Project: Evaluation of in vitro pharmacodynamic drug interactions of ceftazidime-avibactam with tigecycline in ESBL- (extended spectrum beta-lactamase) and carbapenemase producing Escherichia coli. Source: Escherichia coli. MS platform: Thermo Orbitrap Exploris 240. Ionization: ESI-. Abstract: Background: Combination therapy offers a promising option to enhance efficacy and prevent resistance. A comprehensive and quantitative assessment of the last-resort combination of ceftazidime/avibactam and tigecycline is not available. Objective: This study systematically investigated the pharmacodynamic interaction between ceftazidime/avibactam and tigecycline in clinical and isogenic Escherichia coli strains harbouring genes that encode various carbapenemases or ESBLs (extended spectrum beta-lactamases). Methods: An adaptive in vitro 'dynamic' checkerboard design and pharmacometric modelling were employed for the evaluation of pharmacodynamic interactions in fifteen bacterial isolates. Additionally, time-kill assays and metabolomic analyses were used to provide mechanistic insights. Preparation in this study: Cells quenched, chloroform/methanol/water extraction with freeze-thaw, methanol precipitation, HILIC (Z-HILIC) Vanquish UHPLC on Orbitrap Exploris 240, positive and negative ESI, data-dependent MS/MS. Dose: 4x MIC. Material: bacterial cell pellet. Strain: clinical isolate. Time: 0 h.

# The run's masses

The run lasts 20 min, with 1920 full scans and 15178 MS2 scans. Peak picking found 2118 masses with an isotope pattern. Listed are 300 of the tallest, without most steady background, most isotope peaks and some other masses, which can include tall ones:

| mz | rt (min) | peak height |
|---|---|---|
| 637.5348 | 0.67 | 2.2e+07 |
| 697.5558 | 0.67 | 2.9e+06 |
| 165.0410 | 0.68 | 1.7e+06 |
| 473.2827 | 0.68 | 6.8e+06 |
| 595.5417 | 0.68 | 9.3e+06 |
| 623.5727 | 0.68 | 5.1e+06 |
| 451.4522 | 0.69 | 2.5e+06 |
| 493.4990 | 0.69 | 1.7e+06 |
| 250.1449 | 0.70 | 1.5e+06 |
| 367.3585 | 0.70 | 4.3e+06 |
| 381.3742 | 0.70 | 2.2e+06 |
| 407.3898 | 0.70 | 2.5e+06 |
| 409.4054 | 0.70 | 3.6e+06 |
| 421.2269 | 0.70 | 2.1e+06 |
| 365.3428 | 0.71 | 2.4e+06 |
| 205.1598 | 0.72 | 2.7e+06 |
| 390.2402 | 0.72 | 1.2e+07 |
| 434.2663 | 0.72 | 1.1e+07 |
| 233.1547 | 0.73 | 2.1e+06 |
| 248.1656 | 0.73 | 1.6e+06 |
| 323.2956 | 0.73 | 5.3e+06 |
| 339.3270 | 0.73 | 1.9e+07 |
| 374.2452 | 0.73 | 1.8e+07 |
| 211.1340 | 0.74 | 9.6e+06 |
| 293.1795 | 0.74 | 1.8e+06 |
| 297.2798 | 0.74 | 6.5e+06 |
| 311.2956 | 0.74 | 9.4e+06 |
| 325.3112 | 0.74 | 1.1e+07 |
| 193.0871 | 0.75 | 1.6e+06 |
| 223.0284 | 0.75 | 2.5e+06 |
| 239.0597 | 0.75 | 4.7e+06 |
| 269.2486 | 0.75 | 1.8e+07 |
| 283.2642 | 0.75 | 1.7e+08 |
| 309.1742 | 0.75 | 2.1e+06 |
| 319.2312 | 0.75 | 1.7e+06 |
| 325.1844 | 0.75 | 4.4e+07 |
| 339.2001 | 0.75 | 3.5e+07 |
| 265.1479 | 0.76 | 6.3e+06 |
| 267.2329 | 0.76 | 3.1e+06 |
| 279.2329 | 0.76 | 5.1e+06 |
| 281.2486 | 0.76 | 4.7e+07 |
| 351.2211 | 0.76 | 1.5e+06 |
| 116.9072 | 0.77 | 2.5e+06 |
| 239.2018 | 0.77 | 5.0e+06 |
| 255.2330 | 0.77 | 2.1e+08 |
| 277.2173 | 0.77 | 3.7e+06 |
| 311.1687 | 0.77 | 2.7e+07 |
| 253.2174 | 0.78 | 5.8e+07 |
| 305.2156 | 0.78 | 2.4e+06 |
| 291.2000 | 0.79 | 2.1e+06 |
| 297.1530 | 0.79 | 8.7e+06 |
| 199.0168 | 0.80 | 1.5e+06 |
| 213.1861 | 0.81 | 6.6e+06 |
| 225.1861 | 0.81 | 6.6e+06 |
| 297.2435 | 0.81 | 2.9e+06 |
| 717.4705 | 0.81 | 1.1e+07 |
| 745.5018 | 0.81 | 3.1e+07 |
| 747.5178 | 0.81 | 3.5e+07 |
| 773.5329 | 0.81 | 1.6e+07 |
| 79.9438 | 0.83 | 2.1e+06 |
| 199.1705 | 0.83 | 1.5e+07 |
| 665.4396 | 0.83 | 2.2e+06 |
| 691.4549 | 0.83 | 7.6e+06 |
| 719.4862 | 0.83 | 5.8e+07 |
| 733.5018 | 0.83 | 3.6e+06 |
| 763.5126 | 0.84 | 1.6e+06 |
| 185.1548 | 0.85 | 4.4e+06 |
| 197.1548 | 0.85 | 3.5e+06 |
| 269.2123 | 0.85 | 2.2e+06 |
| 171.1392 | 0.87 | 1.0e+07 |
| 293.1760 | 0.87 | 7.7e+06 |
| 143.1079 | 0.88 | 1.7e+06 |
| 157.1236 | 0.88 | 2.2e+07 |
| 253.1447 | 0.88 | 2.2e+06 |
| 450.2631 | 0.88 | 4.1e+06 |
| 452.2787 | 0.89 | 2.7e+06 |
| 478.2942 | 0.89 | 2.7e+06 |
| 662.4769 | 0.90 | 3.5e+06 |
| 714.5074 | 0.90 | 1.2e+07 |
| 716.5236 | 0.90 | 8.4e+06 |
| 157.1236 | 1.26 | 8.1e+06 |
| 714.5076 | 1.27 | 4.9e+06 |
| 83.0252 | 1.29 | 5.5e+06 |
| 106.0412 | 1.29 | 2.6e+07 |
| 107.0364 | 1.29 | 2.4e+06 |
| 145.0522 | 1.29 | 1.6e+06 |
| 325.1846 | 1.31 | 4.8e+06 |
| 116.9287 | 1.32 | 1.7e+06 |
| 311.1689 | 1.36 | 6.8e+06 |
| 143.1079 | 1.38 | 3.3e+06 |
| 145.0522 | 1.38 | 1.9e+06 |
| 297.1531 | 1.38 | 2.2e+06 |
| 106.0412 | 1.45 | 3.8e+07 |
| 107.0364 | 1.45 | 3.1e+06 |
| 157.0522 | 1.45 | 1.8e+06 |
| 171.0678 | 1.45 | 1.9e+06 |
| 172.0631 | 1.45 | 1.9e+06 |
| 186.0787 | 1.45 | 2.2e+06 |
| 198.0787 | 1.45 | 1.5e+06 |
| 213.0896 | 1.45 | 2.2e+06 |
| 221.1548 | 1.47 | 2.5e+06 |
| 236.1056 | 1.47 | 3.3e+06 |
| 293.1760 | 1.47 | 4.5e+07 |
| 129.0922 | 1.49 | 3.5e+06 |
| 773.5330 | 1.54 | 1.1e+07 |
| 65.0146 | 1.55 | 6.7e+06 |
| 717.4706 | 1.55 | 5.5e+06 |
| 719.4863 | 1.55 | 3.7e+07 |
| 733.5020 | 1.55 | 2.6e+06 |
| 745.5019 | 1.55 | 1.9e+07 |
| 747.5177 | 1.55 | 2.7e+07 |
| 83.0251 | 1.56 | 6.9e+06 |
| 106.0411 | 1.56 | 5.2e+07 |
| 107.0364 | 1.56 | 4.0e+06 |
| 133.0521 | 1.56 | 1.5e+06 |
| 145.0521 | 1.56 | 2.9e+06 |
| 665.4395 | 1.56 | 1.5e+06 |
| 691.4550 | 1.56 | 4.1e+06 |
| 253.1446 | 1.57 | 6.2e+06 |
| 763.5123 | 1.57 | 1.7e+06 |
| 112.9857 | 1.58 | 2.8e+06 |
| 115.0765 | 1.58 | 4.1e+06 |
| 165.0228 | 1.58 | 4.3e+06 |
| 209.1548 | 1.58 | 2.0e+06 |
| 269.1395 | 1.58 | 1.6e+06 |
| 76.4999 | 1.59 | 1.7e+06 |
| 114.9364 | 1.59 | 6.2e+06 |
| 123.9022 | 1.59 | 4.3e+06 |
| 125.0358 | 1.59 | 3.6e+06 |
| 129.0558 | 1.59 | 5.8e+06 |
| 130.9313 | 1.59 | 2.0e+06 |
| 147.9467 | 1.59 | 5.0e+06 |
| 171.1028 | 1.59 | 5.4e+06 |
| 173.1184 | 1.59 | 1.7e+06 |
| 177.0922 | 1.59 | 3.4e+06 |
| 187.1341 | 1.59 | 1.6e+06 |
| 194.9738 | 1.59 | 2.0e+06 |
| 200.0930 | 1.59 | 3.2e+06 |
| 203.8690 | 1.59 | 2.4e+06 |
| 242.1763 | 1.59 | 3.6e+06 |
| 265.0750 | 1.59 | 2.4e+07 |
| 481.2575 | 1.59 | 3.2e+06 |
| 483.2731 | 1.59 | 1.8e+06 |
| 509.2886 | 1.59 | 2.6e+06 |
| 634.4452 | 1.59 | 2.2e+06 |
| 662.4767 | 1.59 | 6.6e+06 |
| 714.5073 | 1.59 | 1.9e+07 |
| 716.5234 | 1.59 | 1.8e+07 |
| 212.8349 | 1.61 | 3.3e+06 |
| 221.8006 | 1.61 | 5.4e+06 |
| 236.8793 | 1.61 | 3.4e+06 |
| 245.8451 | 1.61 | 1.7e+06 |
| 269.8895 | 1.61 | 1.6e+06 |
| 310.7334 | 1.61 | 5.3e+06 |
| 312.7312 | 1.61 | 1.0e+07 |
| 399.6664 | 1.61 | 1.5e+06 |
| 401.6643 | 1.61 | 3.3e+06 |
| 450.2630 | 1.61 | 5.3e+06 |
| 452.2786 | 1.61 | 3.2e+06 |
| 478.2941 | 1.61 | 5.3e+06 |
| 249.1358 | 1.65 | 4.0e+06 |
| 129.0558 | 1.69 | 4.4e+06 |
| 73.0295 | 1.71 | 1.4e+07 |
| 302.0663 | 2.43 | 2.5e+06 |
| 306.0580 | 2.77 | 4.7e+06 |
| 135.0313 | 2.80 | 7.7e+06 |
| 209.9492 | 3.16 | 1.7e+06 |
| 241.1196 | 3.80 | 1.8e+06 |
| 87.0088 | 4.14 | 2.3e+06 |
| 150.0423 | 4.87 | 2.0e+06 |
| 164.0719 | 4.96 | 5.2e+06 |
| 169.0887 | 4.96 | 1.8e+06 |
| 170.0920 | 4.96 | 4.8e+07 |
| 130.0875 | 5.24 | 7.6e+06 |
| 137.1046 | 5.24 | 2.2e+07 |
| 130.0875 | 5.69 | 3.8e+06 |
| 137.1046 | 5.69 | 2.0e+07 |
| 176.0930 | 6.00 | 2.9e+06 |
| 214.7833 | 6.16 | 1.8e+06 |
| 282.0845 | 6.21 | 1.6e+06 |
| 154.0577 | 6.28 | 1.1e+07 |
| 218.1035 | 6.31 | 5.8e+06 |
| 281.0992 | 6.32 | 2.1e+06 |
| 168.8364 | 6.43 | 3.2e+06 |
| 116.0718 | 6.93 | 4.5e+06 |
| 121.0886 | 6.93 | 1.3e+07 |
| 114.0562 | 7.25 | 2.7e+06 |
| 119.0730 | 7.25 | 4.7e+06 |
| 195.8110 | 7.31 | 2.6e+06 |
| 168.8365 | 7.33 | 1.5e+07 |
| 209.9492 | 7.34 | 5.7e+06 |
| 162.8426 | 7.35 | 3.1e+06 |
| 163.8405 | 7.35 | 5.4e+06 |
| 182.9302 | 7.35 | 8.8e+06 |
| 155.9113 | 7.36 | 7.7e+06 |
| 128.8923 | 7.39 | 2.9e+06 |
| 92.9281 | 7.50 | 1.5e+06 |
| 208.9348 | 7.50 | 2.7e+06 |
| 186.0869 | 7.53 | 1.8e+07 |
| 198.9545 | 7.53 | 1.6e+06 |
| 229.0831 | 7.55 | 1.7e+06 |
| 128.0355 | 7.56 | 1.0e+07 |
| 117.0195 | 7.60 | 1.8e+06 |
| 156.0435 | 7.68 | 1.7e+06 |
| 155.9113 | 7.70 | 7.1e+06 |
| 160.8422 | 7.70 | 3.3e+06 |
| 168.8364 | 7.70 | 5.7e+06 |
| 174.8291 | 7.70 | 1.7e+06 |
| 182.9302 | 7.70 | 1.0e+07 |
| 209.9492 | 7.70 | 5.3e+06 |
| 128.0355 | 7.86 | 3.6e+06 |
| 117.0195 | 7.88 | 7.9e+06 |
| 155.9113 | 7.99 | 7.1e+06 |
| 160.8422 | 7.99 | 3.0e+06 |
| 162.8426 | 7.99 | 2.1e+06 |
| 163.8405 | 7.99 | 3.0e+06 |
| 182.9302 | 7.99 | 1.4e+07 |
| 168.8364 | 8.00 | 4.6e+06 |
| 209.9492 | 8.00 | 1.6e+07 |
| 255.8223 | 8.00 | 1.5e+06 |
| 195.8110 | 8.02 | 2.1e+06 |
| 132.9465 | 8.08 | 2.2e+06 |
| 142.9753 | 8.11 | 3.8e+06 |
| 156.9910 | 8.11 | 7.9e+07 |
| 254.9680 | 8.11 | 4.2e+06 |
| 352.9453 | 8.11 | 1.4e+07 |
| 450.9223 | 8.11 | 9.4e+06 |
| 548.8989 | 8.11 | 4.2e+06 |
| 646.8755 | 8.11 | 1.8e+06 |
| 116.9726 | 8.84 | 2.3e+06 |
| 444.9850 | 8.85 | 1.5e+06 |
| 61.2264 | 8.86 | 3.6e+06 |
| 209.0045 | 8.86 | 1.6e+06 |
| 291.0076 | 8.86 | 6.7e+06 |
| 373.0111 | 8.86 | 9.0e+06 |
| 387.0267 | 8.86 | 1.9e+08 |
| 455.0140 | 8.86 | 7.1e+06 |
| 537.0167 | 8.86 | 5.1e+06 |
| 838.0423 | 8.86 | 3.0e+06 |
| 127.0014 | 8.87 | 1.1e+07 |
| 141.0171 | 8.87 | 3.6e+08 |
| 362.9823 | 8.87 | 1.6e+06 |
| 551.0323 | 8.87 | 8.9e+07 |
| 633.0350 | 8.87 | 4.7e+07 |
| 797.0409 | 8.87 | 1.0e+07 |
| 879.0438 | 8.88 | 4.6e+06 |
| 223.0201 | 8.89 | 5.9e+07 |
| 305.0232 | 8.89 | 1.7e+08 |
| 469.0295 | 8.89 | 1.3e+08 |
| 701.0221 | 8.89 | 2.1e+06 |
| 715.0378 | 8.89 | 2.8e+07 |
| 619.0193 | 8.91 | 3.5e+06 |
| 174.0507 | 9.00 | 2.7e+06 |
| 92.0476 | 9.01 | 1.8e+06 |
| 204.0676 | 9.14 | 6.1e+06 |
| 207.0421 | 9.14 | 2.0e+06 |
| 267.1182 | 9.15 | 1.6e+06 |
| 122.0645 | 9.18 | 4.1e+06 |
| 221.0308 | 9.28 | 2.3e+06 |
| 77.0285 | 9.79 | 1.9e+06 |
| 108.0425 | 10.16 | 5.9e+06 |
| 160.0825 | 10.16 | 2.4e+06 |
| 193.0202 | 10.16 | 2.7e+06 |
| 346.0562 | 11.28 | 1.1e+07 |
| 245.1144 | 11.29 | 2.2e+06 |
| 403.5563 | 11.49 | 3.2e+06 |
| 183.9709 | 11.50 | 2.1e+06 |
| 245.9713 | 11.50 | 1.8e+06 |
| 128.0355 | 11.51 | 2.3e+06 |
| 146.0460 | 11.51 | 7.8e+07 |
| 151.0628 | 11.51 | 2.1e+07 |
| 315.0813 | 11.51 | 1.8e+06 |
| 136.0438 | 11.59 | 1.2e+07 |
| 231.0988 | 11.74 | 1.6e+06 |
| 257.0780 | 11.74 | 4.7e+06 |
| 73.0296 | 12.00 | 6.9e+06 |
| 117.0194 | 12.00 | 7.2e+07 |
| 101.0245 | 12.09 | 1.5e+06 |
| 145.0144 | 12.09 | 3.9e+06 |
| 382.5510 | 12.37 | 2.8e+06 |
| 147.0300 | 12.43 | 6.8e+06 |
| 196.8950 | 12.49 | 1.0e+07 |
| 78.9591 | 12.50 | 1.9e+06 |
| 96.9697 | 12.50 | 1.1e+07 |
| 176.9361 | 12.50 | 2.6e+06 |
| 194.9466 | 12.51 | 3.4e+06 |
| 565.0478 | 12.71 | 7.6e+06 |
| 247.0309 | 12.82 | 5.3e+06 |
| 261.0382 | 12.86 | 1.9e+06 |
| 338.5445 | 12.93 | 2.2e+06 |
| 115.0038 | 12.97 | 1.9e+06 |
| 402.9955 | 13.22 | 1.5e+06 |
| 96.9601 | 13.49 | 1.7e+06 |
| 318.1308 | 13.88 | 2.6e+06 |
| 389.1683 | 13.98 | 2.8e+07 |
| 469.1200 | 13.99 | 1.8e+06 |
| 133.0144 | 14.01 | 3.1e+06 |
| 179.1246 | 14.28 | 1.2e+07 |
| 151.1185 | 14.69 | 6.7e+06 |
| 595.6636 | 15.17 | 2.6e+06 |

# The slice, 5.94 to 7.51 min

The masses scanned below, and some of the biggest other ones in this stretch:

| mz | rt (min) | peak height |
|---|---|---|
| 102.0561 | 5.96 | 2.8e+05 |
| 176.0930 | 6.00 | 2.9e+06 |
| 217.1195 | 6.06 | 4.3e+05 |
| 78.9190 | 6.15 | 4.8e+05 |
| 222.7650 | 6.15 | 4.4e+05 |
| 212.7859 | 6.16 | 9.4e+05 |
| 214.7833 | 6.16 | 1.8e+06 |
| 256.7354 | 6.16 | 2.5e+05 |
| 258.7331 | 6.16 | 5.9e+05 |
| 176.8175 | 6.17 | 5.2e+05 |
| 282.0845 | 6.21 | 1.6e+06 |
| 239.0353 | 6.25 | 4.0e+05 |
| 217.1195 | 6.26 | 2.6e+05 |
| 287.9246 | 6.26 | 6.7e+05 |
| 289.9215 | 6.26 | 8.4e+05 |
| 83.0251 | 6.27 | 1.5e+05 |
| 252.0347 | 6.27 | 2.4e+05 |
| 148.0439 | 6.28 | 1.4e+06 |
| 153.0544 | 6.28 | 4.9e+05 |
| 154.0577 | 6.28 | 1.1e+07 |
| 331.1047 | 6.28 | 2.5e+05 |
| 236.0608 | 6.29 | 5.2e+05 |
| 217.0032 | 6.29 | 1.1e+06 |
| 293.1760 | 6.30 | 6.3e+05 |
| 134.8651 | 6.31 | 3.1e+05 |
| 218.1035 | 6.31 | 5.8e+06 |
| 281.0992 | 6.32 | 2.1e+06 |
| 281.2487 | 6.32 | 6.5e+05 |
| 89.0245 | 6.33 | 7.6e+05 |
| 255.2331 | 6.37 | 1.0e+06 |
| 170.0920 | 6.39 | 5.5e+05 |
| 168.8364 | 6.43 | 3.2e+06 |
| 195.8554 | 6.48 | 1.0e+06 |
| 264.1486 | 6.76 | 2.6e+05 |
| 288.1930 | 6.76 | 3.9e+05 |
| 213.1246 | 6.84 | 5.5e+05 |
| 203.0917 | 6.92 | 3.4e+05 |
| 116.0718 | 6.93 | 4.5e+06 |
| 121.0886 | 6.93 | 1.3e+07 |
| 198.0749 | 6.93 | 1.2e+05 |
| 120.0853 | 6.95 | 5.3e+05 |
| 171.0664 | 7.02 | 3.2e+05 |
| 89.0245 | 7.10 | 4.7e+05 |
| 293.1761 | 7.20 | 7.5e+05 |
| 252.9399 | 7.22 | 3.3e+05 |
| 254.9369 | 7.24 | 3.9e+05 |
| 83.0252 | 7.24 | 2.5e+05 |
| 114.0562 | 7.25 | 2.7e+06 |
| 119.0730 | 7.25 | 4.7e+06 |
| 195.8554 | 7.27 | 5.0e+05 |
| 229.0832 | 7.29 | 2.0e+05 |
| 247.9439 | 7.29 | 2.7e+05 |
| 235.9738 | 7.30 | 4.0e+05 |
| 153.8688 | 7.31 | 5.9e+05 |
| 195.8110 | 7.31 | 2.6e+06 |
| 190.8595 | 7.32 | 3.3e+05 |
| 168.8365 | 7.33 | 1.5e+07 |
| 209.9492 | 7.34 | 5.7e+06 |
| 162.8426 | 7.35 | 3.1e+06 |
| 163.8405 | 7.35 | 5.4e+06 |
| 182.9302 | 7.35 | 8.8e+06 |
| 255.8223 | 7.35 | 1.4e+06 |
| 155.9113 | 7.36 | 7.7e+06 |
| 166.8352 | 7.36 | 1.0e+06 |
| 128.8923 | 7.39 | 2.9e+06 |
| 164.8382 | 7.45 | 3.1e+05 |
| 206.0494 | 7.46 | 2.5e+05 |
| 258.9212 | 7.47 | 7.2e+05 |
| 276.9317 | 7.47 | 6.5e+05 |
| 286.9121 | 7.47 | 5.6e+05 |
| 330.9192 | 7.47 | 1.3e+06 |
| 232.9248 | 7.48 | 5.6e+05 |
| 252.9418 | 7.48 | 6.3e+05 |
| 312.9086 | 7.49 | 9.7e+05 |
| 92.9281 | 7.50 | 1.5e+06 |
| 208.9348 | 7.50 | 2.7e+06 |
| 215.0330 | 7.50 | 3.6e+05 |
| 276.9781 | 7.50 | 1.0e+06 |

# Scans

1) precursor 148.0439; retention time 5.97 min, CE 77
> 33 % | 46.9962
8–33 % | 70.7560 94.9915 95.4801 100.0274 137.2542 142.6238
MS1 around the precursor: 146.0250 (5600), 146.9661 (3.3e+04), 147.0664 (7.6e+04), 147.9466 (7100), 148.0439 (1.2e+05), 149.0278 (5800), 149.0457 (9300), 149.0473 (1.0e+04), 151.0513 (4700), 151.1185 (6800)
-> The ion is C5H10NO2S-.
Chance of each structure for C5H11NO2S [M-H]-: Methionine, CSCCC(N)C(=O)O, p=39% | not listed, p=61%
Annotated peaks: m/z 46.9962 CH3S-

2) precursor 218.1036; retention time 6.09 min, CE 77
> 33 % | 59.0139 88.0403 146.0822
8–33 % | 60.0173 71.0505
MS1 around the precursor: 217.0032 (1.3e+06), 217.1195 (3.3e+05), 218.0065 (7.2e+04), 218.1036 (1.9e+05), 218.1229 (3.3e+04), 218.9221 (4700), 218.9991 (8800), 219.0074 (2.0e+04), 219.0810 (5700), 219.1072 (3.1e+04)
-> [M-H]- of C9H17NO5, probably pantothenic acid, CC(C)(CO)C(O)C(=O)NCCC(=O)O.
Chance of each structure for C9H17NO5 [M-H]-: pantothenic acid, CC(C)(CO)C(O)C(=O)NCCC(=O)O, p=89% | not listed, p=11%
Annotated peaks: m/z 146.0822 C6H12NO3- (*NC(=O)C(O)C(C)(C)CO) | m/z 88.0403 C3H6NO2- | m/z 71.0505 C4H7O- (*C(C)(C)CO) | m/z 59.0139 C2H3O2- acetate or sugar cross-ring ion

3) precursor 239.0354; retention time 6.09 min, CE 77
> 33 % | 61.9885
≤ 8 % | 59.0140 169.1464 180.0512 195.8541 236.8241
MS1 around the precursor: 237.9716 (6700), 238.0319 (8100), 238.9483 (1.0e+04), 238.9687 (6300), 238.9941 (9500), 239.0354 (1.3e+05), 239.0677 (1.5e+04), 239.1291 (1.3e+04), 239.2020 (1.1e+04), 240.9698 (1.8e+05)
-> Unassigned.

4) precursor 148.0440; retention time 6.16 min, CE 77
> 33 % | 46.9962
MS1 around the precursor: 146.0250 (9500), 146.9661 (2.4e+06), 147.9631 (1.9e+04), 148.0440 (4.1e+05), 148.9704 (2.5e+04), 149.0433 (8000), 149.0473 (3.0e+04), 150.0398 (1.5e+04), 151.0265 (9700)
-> Tentatively Methionine, CSCCC(N)C(=O)O (C5H11NO2S, [M-H]-).
Chance of each structure for C5H11NO2S [M-H]-: Methionine, CSCCC(N)C(=O)O, p=66% | not listed, p=34%
Annotated peaks: m/z 46.9962 CH3S-

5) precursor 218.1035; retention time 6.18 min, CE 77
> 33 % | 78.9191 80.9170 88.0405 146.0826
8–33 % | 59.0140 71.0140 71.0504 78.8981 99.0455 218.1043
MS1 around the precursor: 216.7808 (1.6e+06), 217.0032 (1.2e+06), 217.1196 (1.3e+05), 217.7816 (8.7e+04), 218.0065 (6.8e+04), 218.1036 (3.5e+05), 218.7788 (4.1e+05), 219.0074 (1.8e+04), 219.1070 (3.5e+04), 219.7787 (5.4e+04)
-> [M-H]- of C9H17NO5, probably pantothenic acid, CC(C)(CO)C(O)C(=O)NCCC(=O)O. Likely class: Organooxygen compounds.
Chance of each structure for C9H17NO5 [M-H]-: pantothenic acid, CC(C)(CO)C(O)C(=O)NCCC(=O)O, p=75% | CC(C)(CO)C(O)C(=O)OCCC(N)=O, p=6% | not listed, p=19%
Annotated peaks: m/z 218.1043 precursor | m/z 146.0826 C6H12NO3- (*NC(=O)C(O)C(C)(C)CO) | m/z 99.0455 C5H7O2- | m/z 88.0405 C3H6NO2- | m/z 71.0504 C4H7O- (*C(C)(C)CO) | m/z 71.0140 C3H3O2- | m/z 59.0140 C2H3O2- acetate or sugar cross-ring ion

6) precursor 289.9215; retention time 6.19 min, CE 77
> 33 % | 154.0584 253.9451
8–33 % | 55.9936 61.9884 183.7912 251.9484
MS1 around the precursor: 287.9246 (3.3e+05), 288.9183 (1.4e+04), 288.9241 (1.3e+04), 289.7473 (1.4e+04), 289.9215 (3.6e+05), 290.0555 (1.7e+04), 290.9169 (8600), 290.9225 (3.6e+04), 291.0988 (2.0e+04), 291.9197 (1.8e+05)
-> Likely inorganic or metal-containing ion. This scan alone may not settle the call.

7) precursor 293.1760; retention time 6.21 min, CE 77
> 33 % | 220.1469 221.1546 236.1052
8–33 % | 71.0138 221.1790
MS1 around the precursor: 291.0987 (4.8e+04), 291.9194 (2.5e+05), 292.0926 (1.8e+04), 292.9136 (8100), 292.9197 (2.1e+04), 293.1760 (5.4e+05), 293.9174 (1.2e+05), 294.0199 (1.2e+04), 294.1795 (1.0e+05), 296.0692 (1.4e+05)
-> The ion is best explained as C17H25O4-.
Annotated peaks: m/z 236.1052 C13H16O4-• | m/z 221.1546 C14H21O2- | m/z 220.1469 C14H20O2-• | m/z 71.0138 C3H3O2-

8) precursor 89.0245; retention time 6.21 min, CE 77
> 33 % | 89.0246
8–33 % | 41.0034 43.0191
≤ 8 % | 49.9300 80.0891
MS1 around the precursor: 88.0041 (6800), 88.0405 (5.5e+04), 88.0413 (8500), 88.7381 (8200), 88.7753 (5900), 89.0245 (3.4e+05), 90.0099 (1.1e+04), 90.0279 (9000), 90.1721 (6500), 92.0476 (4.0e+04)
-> The ion is C3H5O3-.
Annotated peaks: m/z 89.0246 precursor | m/z 43.0191 C2H3O- | m/z 41.0034 C2HO-

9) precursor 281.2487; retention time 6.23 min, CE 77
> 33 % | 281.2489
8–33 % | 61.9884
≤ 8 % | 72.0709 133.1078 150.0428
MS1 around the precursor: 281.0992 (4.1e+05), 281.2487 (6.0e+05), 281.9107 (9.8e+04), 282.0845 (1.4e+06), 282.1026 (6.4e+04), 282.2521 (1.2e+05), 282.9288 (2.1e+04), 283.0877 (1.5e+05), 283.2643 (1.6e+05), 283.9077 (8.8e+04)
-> The ion is C18H33O2-.

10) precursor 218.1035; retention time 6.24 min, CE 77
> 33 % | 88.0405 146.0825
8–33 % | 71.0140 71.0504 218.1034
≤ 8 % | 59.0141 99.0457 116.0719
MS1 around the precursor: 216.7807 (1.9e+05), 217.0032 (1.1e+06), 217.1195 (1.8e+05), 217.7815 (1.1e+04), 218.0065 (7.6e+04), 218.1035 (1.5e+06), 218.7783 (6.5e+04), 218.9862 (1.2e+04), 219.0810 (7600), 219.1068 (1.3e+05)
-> Level 2: pantothenic acid | C9H17NO5 | [M-H]- | CC(C)(CO)C(O)C(=O)NCCC(=O)O.
Annotated peaks: m/z 218.1034 precursor | m/z 146.0825 C6H12NO3- (*NC(=O)C(O)C(C)(C)CO) | m/z 116.0719 C5H10NO2- | m/z 99.0457 C5H7O2- | m/z 88.0405 C3H6NO2- | m/z 71.0504 C4H7O- (*C(C)(C)CO) | m/z 71.0140 C3H3O2- | m/z 59.0141 C2H3O2- acetate or sugar cross-ring ion

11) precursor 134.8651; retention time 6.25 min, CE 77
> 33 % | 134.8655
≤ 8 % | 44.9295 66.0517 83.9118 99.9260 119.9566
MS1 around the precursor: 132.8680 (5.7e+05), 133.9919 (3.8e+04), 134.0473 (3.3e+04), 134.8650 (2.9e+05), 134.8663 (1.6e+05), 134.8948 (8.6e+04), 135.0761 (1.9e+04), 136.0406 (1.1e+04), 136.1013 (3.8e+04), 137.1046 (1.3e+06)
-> Likely inorganic or metal-containing ion.

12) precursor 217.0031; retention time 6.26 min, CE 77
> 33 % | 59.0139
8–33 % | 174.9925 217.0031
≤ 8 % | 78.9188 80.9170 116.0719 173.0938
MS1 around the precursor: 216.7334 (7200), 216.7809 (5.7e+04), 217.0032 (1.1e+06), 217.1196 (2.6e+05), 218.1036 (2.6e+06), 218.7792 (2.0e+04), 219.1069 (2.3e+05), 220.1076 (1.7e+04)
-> Mass differences fit C2H2O to 174.9925.

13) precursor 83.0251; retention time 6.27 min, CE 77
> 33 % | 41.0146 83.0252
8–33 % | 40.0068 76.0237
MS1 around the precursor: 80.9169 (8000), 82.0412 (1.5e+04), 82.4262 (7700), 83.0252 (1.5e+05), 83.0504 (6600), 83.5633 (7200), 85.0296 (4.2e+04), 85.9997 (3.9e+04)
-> The ion is C3H3N2O-.
Chance of each structure for C3H4N2O [M-H]-: 1,3-Dihydroimidazol-2-one, O=c1[nH]cc[nH]1, p=28% | 4H-1,3-oxazol-5-imine, N=C1CN=CO1, p=4% | Cyanoacetamide, N#CCC(N)=O, p=4% | not listed, p=64%

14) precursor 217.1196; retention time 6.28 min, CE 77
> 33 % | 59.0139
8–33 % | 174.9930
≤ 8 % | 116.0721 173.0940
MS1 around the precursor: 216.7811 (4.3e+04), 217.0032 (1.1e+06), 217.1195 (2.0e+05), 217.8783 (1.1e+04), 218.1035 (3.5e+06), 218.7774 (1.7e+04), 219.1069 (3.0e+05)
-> The ion is C9H17N2O4-.
Annotated peaks: m/z 173.0940 C7H13N2O3- | m/z 116.0721 C5H10NO2- | m/z 59.0139 C2H3O2-

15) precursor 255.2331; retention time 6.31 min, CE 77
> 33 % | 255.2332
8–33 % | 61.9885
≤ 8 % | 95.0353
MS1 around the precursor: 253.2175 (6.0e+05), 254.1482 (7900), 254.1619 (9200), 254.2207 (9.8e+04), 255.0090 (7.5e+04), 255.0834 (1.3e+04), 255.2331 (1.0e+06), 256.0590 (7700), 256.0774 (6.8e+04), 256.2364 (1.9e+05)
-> The ion is C16H31O2-. This scan alone may not settle the call.

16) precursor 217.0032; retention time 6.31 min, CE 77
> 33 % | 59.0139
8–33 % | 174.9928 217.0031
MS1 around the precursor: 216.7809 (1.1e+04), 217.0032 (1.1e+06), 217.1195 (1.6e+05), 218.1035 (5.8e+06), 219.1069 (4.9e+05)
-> Mass differences fit C2H2O to 174.9928. Ranked ion formulas (unconfirmed): C4H11O6P2-, score 0.22; C5H5N4O4S-, score 0.10.

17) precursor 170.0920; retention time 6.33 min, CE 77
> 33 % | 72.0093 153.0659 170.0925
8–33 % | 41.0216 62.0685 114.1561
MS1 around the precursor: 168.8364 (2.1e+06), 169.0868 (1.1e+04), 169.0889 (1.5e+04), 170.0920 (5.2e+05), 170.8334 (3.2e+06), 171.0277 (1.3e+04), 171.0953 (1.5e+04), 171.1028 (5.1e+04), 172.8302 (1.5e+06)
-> Mass differences fit NH3 to 153.0659.

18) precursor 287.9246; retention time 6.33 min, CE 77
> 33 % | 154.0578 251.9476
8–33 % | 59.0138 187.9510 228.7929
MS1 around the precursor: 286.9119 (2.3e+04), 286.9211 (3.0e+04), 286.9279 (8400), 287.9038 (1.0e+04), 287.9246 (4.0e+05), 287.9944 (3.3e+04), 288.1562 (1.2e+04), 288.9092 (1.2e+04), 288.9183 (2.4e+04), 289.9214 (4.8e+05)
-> Mass differences fit HCl to 251.9476.

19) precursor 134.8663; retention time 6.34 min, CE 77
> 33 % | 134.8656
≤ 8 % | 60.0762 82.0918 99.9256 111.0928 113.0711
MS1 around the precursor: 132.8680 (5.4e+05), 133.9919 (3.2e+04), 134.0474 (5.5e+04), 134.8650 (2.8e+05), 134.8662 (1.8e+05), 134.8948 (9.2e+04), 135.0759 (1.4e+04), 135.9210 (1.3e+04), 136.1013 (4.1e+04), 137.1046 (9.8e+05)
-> Likely inorganic or metal-containing ion. This scan alone may not settle the call. The spectrum may be mixed.

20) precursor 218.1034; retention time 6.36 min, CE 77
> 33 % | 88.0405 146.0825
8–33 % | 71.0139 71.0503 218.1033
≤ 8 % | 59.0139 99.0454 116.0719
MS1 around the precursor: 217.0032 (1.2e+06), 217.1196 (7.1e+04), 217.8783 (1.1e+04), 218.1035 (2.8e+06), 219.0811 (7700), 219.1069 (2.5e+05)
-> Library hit: pantothenic acid; C9H17NO5; [M-H]-; CC(C)(CO)C(O)C(=O)NCCC(=O)O.
Annotated peaks: m/z 218.1033 precursor | m/z 146.0825 C6H12NO3- (*NC(=O)C(O)C(C)(C)CO) | m/z 116.0719 C5H10NO2- | m/z 99.0454 C5H7O2- | m/z 88.0405 C3H6NO2- | m/z 71.0503 C4H7O- (*C(C)(C)CO) | m/z 71.0139 C3H3O2- | m/z 59.0139 C2H3O2- acetate or sugar cross-ring ion

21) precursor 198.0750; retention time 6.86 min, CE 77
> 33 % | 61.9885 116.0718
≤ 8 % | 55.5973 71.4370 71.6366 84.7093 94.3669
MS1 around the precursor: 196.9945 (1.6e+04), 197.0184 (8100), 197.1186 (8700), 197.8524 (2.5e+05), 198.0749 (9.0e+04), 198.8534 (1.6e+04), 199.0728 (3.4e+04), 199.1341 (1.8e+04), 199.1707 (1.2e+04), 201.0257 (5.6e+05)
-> The ion is C7H13NNaO4-. Another ion of the same compound would help confirm this. The spectrum may be mixed.
Annotated peaks: m/z 116.0718 C5H10NO2-

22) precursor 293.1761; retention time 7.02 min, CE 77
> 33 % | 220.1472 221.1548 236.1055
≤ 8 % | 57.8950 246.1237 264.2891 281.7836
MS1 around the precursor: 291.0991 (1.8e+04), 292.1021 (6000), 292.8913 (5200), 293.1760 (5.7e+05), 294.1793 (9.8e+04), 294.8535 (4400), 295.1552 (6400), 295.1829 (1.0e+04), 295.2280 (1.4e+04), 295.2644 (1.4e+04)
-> Level 4: C17H25O4-.
Annotated peaks: m/z 236.1055 C13H16O4-• | m/z 221.1548 C14H21O2- | m/z 220.1472 C14H20O2-•

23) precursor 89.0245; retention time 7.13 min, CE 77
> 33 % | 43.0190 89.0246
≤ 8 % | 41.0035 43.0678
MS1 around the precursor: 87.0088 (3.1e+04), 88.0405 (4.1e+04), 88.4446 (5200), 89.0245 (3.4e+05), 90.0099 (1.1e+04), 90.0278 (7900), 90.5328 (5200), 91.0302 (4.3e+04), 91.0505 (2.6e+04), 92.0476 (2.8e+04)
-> The ion is C3H5O3-.
Annotated peaks: m/z 89.0246 precursor | m/z 43.0190 C2H3O- | m/z 41.0035 C2HO-

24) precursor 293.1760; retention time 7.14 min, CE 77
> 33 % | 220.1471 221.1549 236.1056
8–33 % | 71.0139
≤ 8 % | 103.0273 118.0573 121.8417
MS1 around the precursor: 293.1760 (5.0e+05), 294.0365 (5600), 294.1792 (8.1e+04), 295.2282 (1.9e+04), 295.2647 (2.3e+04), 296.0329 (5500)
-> The ion is C17H25O4-.
Annotated peaks: m/z 236.1056 C13H16O4-• | m/z 221.1549 C14H21O2- | m/z 220.1471 C14H20O2-• | m/z 71.0139 C3H3O2-

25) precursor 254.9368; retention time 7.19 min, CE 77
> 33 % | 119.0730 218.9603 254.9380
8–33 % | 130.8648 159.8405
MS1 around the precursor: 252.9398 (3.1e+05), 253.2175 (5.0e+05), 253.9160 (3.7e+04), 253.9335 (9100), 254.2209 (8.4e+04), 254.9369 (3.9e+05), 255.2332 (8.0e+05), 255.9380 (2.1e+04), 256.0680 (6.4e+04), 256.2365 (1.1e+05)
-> Likely inorganic or metal-containing ion. The spectrum may be mixed.

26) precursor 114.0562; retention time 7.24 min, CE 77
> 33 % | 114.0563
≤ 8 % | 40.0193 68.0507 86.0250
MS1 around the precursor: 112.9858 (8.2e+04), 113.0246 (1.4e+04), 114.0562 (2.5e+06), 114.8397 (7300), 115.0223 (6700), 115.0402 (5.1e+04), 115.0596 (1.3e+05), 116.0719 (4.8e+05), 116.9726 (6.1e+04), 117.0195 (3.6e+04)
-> The ion is C5H8NO2-.
Annotated peaks: m/z 114.0563 precursor | m/z 86.0250 C3H4NO2- | m/z 68.0507 C4H6N- | m/z 40.0193 C2H2N-

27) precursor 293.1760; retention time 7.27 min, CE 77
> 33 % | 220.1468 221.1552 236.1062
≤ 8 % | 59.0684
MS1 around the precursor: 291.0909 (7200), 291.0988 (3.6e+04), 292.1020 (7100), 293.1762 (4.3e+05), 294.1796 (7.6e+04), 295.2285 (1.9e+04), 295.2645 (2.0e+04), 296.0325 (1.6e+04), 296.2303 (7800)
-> Ion C17H25O4-, likely [M-H]- of C17H26O4; structure open.
Chance of each structure for C17H26O4 [M-H]-: CC(C)(C)C1=CC(O)(CCC(=O)O)C=C(C(C)(C)C)C1=O, p=36% | CCOC(=O)C1=CC(O)(C(C)(C)C)C(=O)C(C(C)(C)C)=C1, p=4% | (3,5-ditert-butyl-4-hydroxyphenyl) 3-hydroxypropanoate, CC(C)(C)c1cc(OC(=O)CCO)cc(C(C)(C)C)c1O, p=4% | not listed, p=56%
Annotated peaks: m/z 236.1062 C13H16O4-• | m/z 221.1552 C14H21O2- | m/z 220.1468 C14H20O2-•

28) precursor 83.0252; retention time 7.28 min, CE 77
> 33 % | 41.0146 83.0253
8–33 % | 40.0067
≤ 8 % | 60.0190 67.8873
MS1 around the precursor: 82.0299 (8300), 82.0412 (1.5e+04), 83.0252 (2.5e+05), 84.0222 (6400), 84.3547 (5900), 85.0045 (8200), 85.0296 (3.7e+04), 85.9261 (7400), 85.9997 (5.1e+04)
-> The ion is C3H3N2O-.
Chance of each structure for C3H4N2O [M-H]-: 1,3-Dihydroimidazol-2-one, O=c1[nH]cc[nH]1, p=28% | 4H-1,3-oxazol-5-imine, N=C1CN=CO1, p=6% | Cyanoacetamide, N#CCC(N)=O, p=6% | not listed, p=60%

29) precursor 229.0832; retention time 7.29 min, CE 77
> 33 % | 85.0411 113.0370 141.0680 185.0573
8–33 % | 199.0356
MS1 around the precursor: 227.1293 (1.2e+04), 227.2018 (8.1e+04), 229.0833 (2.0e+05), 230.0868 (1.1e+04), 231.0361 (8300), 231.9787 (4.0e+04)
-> Ion C9H13N2O5-, likely [M-H]- of C9H14N2O5; structure open.
Annotated peaks: m/z 199.0356 C7H7N2O5- | m/z 185.0573 C7H9N2O4- | m/z 141.0680 C6H9N2O2- | m/z 85.0411 C3H5N2O-

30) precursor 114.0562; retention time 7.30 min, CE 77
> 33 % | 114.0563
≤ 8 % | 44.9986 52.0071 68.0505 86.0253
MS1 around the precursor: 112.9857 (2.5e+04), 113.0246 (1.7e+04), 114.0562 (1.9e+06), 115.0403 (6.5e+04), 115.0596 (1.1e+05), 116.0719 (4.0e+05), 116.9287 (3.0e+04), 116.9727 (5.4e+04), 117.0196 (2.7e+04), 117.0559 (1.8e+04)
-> The ion is C5H8NO2-.
Annotated peaks: m/z 114.0563 precursor | m/z 86.0253 C3H4NO2- | m/z 68.0505 C4H6N- | m/z 44.9986 CHO2-

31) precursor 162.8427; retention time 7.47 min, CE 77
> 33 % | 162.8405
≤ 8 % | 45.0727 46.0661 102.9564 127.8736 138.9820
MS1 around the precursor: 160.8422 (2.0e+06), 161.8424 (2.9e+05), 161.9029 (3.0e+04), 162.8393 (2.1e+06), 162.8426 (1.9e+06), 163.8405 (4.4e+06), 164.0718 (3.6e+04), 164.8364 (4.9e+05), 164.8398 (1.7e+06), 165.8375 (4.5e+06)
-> Likely inorganic or metal-containing ion. The spectrum may be mixed.

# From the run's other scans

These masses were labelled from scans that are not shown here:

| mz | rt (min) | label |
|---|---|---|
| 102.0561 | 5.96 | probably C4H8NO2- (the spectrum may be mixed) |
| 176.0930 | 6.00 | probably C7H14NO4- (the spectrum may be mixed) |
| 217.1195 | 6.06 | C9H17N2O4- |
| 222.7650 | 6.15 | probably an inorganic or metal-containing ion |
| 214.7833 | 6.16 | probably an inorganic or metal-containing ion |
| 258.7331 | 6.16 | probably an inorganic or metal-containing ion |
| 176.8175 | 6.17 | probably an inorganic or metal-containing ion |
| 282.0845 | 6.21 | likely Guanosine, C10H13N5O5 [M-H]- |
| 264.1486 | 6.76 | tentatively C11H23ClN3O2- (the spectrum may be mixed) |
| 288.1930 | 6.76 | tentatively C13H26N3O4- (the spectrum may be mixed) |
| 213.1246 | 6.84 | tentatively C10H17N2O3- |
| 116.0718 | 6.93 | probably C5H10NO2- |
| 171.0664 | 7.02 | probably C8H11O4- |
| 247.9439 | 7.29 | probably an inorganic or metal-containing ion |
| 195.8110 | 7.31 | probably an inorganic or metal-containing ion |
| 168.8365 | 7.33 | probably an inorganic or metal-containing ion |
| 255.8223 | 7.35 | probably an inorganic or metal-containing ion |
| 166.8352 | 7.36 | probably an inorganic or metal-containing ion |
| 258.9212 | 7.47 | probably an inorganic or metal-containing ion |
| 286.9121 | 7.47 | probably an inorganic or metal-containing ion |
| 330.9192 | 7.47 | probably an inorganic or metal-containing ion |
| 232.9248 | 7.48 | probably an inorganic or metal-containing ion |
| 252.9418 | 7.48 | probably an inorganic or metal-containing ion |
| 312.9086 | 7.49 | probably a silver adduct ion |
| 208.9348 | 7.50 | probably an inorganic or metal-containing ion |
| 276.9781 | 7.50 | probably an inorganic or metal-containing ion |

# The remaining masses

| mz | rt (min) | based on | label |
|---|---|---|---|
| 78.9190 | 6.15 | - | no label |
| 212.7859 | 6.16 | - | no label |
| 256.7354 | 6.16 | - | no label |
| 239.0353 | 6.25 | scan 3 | no label |
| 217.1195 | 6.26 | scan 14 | C9H17N2O4- |
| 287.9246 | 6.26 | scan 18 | no label |
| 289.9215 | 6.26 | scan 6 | probably an inorganic or metal-containing ion |
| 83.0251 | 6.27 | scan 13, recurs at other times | C3H3N2O- (perhaps background, or a peak's tail) |
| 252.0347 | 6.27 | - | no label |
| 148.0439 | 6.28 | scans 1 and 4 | tentatively Methionine, C5H11NO2S [M-H]- |
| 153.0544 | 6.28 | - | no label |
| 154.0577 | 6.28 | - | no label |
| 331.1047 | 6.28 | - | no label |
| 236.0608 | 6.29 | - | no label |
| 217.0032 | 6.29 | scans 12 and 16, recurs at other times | no label (perhaps background, or a peak's tail) |
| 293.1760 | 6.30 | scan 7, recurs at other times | C17H25O4- (perhaps background, or a peak's tail) |
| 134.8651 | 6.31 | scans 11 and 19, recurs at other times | probably an inorganic or metal-containing ion (perhaps background, or a peak's tail) |
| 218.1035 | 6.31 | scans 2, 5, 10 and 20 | likely pantothenic acid, C9H17NO5 [M-H]- |
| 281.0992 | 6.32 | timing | probably [M+NO3]- of the molecule that gives 218.1035 (likely pantothenic acid) |
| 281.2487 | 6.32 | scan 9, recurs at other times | probably C18H33O2- (perhaps background, or a peak's tail) |
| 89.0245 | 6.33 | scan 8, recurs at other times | C3H5O3- (perhaps background, or a peak's tail) |
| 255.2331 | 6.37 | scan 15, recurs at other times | probably C16H31O2- (perhaps background, or a peak's tail) |
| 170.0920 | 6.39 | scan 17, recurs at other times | no label (perhaps background, or a peak's tail) |
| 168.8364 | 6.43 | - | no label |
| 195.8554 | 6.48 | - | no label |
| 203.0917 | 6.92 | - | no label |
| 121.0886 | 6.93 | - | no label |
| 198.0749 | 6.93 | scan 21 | probably C7H13NNaO4- (the spectrum may be mixed) |
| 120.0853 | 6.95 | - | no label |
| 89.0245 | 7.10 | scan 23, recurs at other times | C3H5O3- (perhaps background, or a peak's tail) |
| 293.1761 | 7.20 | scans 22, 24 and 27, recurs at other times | probably C17H26O4 [M-H]- (perhaps background, or a peak's tail) |
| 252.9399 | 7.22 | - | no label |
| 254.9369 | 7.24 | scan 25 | probably an inorganic or metal-containing ion |
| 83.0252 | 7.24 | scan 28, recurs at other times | C3H3N2O- (perhaps background, or a peak's tail) |
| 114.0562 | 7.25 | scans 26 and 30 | C5H8NO2- |
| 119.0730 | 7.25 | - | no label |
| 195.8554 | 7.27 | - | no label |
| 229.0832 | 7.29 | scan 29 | probably C9H14N2O5 [M-H]- |
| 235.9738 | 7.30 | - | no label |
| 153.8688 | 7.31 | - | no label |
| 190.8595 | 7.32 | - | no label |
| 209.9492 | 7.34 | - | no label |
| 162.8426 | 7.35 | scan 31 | probably an inorganic or metal-containing ion |
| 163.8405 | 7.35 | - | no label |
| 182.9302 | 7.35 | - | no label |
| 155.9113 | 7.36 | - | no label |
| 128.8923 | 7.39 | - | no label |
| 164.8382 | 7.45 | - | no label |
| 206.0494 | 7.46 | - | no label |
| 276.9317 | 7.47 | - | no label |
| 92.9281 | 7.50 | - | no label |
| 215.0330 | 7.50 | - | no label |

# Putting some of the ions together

- At 6.31 min, 2 masses probably come from one molecule, likely pantothenic acid (C9H17NO5): 218.1035 [M-H]- and 281.0992 [M+NO3]-.